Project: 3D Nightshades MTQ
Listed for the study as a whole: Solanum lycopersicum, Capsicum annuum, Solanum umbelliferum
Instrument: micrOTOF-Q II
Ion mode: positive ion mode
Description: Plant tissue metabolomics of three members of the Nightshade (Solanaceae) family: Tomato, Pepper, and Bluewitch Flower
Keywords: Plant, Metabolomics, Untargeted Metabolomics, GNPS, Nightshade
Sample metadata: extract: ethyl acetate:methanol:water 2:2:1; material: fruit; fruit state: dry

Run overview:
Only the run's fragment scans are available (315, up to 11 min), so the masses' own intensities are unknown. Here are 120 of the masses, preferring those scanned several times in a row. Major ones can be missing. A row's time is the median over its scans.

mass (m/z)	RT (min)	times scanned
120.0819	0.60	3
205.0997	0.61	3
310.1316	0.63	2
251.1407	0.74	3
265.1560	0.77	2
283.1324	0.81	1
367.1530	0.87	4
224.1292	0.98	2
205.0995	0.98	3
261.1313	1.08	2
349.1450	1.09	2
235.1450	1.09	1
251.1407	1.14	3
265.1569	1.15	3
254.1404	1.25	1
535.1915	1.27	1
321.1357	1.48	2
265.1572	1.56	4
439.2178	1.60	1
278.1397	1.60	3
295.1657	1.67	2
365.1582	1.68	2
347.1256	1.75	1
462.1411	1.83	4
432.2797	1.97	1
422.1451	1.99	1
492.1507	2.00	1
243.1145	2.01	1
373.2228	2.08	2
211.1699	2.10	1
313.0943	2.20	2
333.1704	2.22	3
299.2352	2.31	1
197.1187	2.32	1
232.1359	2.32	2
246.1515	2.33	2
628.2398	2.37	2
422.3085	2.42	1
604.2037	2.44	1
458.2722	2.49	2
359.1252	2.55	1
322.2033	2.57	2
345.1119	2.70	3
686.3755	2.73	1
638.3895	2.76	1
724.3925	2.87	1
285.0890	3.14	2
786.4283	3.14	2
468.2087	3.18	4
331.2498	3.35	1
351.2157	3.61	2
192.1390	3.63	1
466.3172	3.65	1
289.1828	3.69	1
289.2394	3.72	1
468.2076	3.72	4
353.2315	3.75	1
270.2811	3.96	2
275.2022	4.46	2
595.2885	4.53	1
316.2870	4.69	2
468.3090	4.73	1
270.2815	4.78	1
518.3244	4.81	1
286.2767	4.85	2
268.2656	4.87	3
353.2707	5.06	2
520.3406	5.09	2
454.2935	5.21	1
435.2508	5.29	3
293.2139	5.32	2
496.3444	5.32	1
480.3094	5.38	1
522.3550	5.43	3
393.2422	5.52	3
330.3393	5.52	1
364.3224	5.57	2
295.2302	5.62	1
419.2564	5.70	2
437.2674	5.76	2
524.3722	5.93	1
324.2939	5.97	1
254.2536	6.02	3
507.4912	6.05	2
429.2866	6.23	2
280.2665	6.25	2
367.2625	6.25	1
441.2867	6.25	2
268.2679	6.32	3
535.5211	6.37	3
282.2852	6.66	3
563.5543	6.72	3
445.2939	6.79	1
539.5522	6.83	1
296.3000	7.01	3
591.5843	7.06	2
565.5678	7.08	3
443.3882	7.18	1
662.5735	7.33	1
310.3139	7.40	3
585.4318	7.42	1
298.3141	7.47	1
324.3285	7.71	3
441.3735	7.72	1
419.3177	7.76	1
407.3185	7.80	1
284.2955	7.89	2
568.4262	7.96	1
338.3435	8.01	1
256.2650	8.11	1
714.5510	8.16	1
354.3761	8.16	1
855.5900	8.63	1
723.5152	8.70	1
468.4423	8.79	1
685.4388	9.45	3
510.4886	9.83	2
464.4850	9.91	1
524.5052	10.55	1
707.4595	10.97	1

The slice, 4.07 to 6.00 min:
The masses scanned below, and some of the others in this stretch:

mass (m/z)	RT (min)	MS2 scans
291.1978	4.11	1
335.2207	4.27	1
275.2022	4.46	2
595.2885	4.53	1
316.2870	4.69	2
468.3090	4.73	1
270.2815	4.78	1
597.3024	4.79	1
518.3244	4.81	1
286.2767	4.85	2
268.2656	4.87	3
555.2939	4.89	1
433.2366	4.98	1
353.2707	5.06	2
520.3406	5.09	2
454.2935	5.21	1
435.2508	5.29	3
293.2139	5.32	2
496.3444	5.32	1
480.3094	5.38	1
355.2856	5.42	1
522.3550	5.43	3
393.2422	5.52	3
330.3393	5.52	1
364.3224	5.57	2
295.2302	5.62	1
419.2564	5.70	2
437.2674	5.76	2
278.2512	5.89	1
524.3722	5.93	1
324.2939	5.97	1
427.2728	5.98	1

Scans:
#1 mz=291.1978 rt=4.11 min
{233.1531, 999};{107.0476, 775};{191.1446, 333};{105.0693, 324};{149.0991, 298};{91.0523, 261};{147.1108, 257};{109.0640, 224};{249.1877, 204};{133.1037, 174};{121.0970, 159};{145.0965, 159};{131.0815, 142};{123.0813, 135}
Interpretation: Composition C18H27O3+; not identified further. (p = 0.90).
Annotated peaks: m/z 91.0523 C7H7+; m/z 105.0693 C8H9+; m/z 107.0476 C7H7O+; m/z 109.0640 C7H9O+; m/z 123.0813 C8H11O+; m/z 191.1446 C13H19O+; m/z 233.1531 C15H21O2+

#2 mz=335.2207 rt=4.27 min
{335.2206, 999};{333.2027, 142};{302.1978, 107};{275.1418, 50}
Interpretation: Best ion formula, uncertain: C20H31O4+.

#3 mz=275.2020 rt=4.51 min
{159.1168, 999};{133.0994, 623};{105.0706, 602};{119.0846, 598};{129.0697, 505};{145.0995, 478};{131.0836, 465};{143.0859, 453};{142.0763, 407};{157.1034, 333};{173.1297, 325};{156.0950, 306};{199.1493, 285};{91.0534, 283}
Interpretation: Best ion formula, uncertain: C18H27O2+. (p = 0.90).
Annotated peaks: m/z 91.0534 C7H7+; m/z 105.0706 C8H9+; m/z 119.0846 C9H11+; m/z 129.0697 C10H9+; m/z 131.0836 C10H11+; m/z 133.0994 C10H13+; m/z 143.0859 C11H11+; m/z 145.0995 C11H13+; m/z 159.1168 C12H15+; m/z 199.1493 C15H19+

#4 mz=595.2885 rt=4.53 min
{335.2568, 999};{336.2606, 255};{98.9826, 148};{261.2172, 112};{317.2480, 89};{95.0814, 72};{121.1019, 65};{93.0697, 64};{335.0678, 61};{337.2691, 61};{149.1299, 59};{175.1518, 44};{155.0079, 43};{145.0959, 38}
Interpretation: Likely the lipid LPI 18:3 (C27H47O12P, [M+H]+). (p = 0.75).
Annotated peaks: m/z 93.0697 C7H9+; m/z 98.9826 H4O4P+; m/z 121.1019 C9H13+; m/z 317.2480 C21H33O2+; m/z 335.2568 C21H35O3+; m/z 337.2691 C21H37O3+

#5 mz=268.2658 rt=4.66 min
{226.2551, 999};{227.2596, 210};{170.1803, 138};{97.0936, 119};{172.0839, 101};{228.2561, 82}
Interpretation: Composition C17H34NO+; not identified further. (p = 0.98).
Candidates for C17H33NO [M+H]+, with the chance of each: 0.10 CCCCC=CCCCCCCCCCNC(C)=O (in silico); 0.90 not listed
Annotated peaks: m/z 226.2551 C15H32N+

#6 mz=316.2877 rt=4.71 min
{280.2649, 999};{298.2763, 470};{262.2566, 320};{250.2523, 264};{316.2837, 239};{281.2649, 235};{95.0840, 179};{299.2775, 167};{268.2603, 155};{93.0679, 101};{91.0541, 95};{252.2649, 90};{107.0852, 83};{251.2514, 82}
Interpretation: Best ion formula, uncertain: C18H38NO3+. A better scan would help confirm this. (p = 0.89).
Annotated peaks: m/z 91.0541 C7H7+; m/z 93.0679 C7H9+; m/z 95.0840 C7H11+; m/z 107.0852 C8H11+; m/z 250.2523 C17H32N+; m/z 268.2603 C17H34NO+; m/z 280.2649 C18H34NO+; m/z 298.2763 C18H36NO2+; m/z 316.2837 C18H38NO3+ precursor

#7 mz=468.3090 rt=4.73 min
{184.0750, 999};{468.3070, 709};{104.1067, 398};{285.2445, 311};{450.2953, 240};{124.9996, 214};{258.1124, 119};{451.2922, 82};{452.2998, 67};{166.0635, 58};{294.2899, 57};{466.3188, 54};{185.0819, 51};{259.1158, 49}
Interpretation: Composition C22H47NO7P+; not identified further. (p = 1.00).
Annotated peaks: m/z 104.1067 C5H14NO+; m/z 124.9996 C2H6O4P+; m/z 185.0819 C9H13O4+; m/z 258.1124 C8H21NO6P+; m/z 450.2953 C22H45NO6P+; m/z 468.3070 C22H47NO7P+ precursor

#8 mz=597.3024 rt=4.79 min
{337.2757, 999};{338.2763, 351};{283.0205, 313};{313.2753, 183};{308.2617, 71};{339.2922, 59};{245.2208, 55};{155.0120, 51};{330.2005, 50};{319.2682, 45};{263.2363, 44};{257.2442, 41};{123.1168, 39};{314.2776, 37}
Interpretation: Tentatively the lipid LPI 18:2 (C27H49O12P, [M+H]+). (p = 0.65).
Annotated peaks: m/z 257.2442 C16H33O2+; m/z 263.2363 C18H31O+; m/z 313.2753 C19H37O3+; m/z 337.2757 C21H37O3+; m/z 339.2922 C21H39O3+

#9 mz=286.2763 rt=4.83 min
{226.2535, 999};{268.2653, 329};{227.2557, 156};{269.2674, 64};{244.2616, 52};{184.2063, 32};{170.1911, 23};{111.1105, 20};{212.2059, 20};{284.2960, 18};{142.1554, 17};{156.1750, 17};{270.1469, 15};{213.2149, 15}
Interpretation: Ion C17H36NO2+, likely [M+H]+ of C17H35NO2; structure open. (p = 0.95).
Annotated peaks: m/z 226.2535 C15H32N+; m/z 244.2616 C15H34NO+; m/z 268.2653 C17H34NO+

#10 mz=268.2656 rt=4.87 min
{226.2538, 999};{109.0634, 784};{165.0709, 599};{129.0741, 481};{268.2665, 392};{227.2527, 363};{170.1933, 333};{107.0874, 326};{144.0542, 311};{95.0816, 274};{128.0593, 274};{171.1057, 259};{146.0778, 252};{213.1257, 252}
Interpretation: Comes out with scan 9, and together they fit one molecule, C17H35NO2, as [M+H]+ there and [M+H-H2O]+ here. That would make the ion C17H34NO+.

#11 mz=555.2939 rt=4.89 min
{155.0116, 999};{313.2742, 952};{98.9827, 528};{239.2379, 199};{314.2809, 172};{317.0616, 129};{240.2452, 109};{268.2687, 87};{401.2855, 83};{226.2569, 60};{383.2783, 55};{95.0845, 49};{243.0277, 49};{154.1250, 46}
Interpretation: Likely the lipid LPI 16:0 (C25H49O12P, [M+H-H2O]+). (p = 0.72).
Annotated peaks: m/z 95.0845 C7H11+; m/z 98.9827 H4O4P+; m/z 239.2379 C16H31O+; m/z 313.2742 C19H37O3+; m/z 317.0616 C9H18O10P+; m/z 383.2783 C22H39O5+

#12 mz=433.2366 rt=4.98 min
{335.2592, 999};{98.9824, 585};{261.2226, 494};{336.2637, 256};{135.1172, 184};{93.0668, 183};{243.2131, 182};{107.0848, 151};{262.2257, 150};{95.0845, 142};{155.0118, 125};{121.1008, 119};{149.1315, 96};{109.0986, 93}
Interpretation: Tentatively the lipid LPA 18:3 (C21H37O7P, [M+H]+). (p = 0.51).
Annotated peaks: m/z 95.0845 C7H11+; m/z 98.9824 H4O4P+; m/z 107.0848 C8H11+; m/z 121.1008 C9H13+; m/z 135.1172 C10H15+; m/z 149.1315 C11H17+; m/z 243.2131 C18H27+; m/z 261.2226 C18H29O+; m/z 335.2592 C21H35O3+

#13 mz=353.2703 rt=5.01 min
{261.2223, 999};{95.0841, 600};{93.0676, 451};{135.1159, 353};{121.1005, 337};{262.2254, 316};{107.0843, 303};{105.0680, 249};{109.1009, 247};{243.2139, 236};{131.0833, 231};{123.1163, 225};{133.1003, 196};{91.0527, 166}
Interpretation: Ion C21H37O4+, likely [M+H]+ of C21H36O4; structure open. A better scan would help confirm this. (p = 0.85).
Annotated peaks: m/z 91.0527 C7H7+; m/z 95.0841 C7H11+; m/z 105.0680 C8H9+; m/z 107.0843 C8H11+; m/z 109.1009 C8H13+; m/z 121.1005 C9H13+; m/z 123.1163 C9H15+; m/z 133.1003 C10H13+; m/z 135.1159 C10H15+; m/z 261.2223 C18H29O+

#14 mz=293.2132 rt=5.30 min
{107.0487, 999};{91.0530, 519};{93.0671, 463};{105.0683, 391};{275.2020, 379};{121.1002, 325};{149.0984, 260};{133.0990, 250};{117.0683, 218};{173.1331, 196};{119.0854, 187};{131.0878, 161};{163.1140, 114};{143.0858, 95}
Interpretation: Best ion formula, uncertain: C18H29O3+. A better scan would help confirm this. (p = 0.88).
Candidates for C18H28O3 [M+H]+, with the chance of each: 0.16 FA 18:4+1O, CCC=CCC1C(=O)C=CC1CCCCCCCC(=O)O; 0.04 8-[3-oxo-2-[(E)-pent-2-enyl]cyclopenten-1-yl]octanoic acid, CCC=CCC1=C(CCCCCCCC(=O)O)CCC1=O; 0.80 not listed
Annotated peaks: m/z 91.0530 C7H7+; m/z 105.0683 C8H9+; m/z 107.0487 C7H7O+; m/z 117.0683 C9H9+; m/z 119.0854 C9H11+; m/z 121.1002 C9H13+; m/z 143.0858 C11H11+; m/z 173.1331 C13H17+; m/z 275.2020 C18H27O2+

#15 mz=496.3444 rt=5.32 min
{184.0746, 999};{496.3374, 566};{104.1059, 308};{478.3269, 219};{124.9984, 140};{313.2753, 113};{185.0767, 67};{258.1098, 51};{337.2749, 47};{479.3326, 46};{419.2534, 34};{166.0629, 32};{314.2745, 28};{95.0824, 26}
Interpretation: Composition C24H51NO7P+; not identified further. (p = 0.99). Class: Glycerophospholipids.
Annotated peaks: m/z 104.1059 C5H14NO+; m/z 124.9984 C2H6O4P+; m/z 313.2753 C19H37O3+; m/z 337.2749 C21H37O3+; m/z 478.3269 C24H49NO6P+; m/z 496.3374 C24H51NO7P+ precursor

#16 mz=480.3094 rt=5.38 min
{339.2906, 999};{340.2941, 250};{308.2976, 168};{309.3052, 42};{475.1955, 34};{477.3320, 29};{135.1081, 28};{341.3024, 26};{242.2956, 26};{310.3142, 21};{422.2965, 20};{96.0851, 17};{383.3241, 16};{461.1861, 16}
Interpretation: Ion C23H47NO7P+, likely [M+H]+ of C23H46NO7P; structure open. (p = 0.95).
Annotated peaks: m/z 308.2976 C20H38NO+; m/z 339.2906 C21H39O3+

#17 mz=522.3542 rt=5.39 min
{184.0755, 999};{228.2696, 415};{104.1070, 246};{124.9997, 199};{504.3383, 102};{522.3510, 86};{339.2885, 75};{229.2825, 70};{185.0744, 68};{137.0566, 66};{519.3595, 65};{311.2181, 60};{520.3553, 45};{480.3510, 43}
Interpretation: Composition C26H53NO7P+; not identified further. (p = 1.00).
Annotated peaks: m/z 104.1070 C5H14NO+; m/z 124.9997 C2H6O4P+; m/z 184.0755 C12H10NO+; m/z 228.2696 C15H34N+; m/z 311.2181 C18H31O4+; m/z 339.2885 C21H39O3+; m/z 504.3383 C26H51NO6P+; m/z 522.3510 C26H53NO7P+ precursor

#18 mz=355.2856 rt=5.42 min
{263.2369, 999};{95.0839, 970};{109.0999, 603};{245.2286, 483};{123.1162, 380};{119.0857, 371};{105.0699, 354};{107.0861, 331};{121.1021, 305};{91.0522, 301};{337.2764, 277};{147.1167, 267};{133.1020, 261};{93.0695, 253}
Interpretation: Ion C21H39O4+, likely [M+H]+ of C21H38O4; structure open. (p = 0.92).
Annotated peaks: m/z 91.0522 C7H7+; m/z 93.0695 C7H9+; m/z 95.0839 C7H11+; m/z 105.0699 C8H9+; m/z 107.0861 C8H11+; m/z 109.0999 C8H13+; m/z 119.0857 C9H11+; m/z 121.1021 C9H13+; m/z 123.1162 C9H15+; m/z 133.1020 C10H13+; m/z 147.1167 C11H15+; m/z 245.2286 C18H29+; m/z 263.2369 C18H31O+; m/z 337.2764 C21H37O3+

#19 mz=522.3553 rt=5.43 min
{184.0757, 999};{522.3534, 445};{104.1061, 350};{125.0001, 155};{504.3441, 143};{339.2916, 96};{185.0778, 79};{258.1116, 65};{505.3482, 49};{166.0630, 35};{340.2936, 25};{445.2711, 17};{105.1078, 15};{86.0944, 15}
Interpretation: Composition C26H53NO7P+; not identified further. (p = 1.00).
Annotated peaks: m/z 104.1061 C5H14NO+; m/z 125.0001 C2H6O4P+; m/z 184.0757 C12H10NO+; m/z 504.3441 C26H51NO6P+; m/z 522.3534 C26H53NO7P+ precursor

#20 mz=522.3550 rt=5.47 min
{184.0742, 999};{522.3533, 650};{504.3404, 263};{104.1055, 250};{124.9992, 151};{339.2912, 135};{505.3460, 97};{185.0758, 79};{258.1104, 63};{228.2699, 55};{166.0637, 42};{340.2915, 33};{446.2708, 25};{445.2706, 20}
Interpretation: Composition C26H53NO7P+; not identified further. (p = 1.00).
Annotated peaks: m/z 104.1055 C5H14NO+; m/z 124.9992 C2H6O4P+; m/z 228.2699 C15H34N+; m/z 504.3404 C26H51NO6P+; m/z 522.3533 C26H53NO7P+ precursor

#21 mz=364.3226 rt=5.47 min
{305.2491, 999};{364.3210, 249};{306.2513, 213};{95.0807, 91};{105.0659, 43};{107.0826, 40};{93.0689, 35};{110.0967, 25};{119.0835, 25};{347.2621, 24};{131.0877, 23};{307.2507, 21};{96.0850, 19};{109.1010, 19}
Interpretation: Ion C23H42NO2+, likely [M]+ of C23H42NO2; structure open. (p = 0.95).
Annotated peaks: m/z 305.2491 C20H33O2+; m/z 364.3210 C23H42NO2+ precursor

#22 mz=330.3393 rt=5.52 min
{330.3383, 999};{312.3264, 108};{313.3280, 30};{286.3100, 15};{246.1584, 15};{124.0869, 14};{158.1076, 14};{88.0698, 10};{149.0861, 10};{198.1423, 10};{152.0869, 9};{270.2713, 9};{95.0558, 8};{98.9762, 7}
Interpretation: Best ion formula, uncertain: C20H44NO2+. A better scan would help confirm this. (p = 0.68).
Annotated peaks: m/z 286.3100 C18H40NO+; m/z 312.3264 C20H42NO+; m/z 330.3383 C20H44NO2+ precursor

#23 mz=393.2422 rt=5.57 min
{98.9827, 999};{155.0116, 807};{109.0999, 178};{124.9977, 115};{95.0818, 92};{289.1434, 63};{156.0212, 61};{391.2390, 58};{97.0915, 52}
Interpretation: Composition C19H38O6P+; not identified further. (p = 0.99). Class: Glycerophospholipids.
Annotated peaks: m/z 98.9827 H4O4P+; m/z 109.0999 C8H13+; m/z 124.9977 C2H6O4P+

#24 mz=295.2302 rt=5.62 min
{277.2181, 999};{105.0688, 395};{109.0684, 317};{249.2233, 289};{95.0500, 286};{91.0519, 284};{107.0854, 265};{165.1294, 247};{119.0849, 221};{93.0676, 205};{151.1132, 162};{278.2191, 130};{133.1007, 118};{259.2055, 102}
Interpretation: Best ion formula, uncertain: C18H31O3+. A better scan would help confirm this. (p = 0.87).
Annotated peaks: m/z 95.0500 C6H7O+; m/z 105.0688 C8H9+; m/z 107.0854 C8H11+; m/z 119.0849 C9H11+; m/z 133.1007 C10H13+; m/z 151.1132 C10H15O+; m/z 249.2233 C17H29O+; m/z 259.2055 C18H27O+; m/z 277.2181 C18H29O2+

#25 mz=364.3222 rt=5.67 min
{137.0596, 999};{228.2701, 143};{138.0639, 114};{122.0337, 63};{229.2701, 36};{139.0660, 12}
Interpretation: Ion C23H42NO2+, likely [M+H]+ of C23H41NO2; structure open. (p = 0.85).
Candidates for C23H41NO2 [M+H]+, with the chance of each: 0.21 CCCCCCCCCCCCCCCNCc1ccc(O)c(OC)c1 (in silico); 0.79 not listed
Annotated peaks: m/z 137.0596 C8H9O2+; m/z 228.2701 C15H34N+

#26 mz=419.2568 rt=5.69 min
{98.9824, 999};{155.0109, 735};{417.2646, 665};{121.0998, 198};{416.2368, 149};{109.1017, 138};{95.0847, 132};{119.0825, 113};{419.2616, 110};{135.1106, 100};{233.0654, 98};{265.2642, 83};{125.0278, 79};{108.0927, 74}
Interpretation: Best ion formula, uncertain: C21H40O6P+. A better scan would help confirm this. (p = 0.80).
Candidates for C21H39O6P [M+H]+, with the chance of each: 0.09 CPA(18:1(9Z)/0:0), CCCCCCCCC=CCCCCCCCC(=O)OCC1COP(=O)(O)O1; 0.04 CCCCCCCCC=CCCCCCCCC(=O)OC1COP(=O)(O)OC1; 0.87 not listed
Annotated peaks: m/z 95.0847 C7H11+; m/z 98.9824 H4O4P+; m/z 109.1017 C8H13+; m/z 121.0998 C9H13+

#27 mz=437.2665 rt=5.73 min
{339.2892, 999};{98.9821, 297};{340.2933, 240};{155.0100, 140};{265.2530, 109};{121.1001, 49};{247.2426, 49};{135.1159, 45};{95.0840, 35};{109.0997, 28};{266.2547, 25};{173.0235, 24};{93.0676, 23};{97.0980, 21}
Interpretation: Ion C21H42O7P+, likely [M+H]+ of C21H41O7P; structure open. (p = 0.99).
Annotated peaks: m/z 121.1001 C9H13+; m/z 135.1159 C10H15+; m/z 155.0100 C3H8O5P+; m/z 247.2426 C18H31+; m/z 265.2530 C18H33O+; m/z 339.2892 C21H39O3+

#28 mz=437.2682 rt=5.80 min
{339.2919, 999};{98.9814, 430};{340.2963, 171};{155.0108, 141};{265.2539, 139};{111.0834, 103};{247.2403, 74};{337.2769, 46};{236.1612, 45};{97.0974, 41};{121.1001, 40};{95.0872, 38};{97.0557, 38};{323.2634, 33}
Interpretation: Ion C21H42O7P+, likely [M+H]+ of C21H41O7P; structure open. (p = 0.95).
Annotated peaks: m/z 121.1001 C9H13+; m/z 247.2403 C18H31+; m/z 265.2539 C18H33O+; m/z 337.2769 C21H37O3+; m/z 339.2919 C21H39O3+

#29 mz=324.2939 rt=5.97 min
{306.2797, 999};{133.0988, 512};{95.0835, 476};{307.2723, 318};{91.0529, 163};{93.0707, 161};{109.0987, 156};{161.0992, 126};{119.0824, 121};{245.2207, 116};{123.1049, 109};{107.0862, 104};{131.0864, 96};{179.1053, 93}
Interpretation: Ion C20H38NO2+, likely [M+H]+ of C20H37NO2; structure open. (p = 0.90).
Annotated peaks: m/z 91.0529 C7H7+; m/z 93.0707 C7H9+; m/z 95.0835 C7H11+; m/z 107.0862 C8H11+; m/z 131.0864 C10H11+; m/z 306.2797 C20H36NO+

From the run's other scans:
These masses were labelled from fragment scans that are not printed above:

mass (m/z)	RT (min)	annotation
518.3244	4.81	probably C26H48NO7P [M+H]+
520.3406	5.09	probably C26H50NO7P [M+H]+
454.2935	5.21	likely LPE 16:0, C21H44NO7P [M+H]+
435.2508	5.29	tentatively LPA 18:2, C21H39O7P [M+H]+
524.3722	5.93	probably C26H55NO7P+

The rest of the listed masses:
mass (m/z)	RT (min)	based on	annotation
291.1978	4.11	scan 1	C18H27O3+
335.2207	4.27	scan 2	tentatively C20H31O4+
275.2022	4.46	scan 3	tentatively C18H27O2+
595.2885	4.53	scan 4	likely LPI 18:3, C27H47O12P [M+H]+
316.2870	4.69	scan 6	tentatively C18H38NO3+
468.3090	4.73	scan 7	C22H47NO7P+
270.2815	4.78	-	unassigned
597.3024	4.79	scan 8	tentatively LPI 18:2, C27H49O12P [M+H]+
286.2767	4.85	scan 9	probably C17H35NO2 [M+H]+
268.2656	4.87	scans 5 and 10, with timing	probably [M+H-H2O]+ of the molecule that gives 286.2767 (C17H35NO2)
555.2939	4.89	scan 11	likely LPI 16:0, C25H49O12P [M+H-H2O]+
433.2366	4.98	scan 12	tentatively LPA 18:3, C21H37O7P [M+H]+
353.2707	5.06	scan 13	probably C21H36O4 [M+H]+
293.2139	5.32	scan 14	tentatively C18H29O3+
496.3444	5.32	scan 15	C24H51NO7P+
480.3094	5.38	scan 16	probably C23H46NO7P [M+H]+
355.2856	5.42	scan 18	probably C21H38O4 [M+H]+
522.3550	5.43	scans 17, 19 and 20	C26H53NO7P+
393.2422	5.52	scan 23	C19H38O6P+
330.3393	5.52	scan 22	tentatively C20H44NO2+
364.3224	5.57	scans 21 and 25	probably C23H42NO2 [M]+
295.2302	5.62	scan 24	tentatively C18H31O3+
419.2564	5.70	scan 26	tentatively C21H40O6P+
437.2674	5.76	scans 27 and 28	probably C21H41O7P [M+H]+
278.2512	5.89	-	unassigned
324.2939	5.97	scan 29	probably C20H37NO2 [M+H]+
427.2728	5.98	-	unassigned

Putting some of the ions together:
- At 4.85 min, 2 masses probably come from one molecule, C17H35NO2: 286.2767 [M+H]+ and 268.2656 [M+H-H2O]+.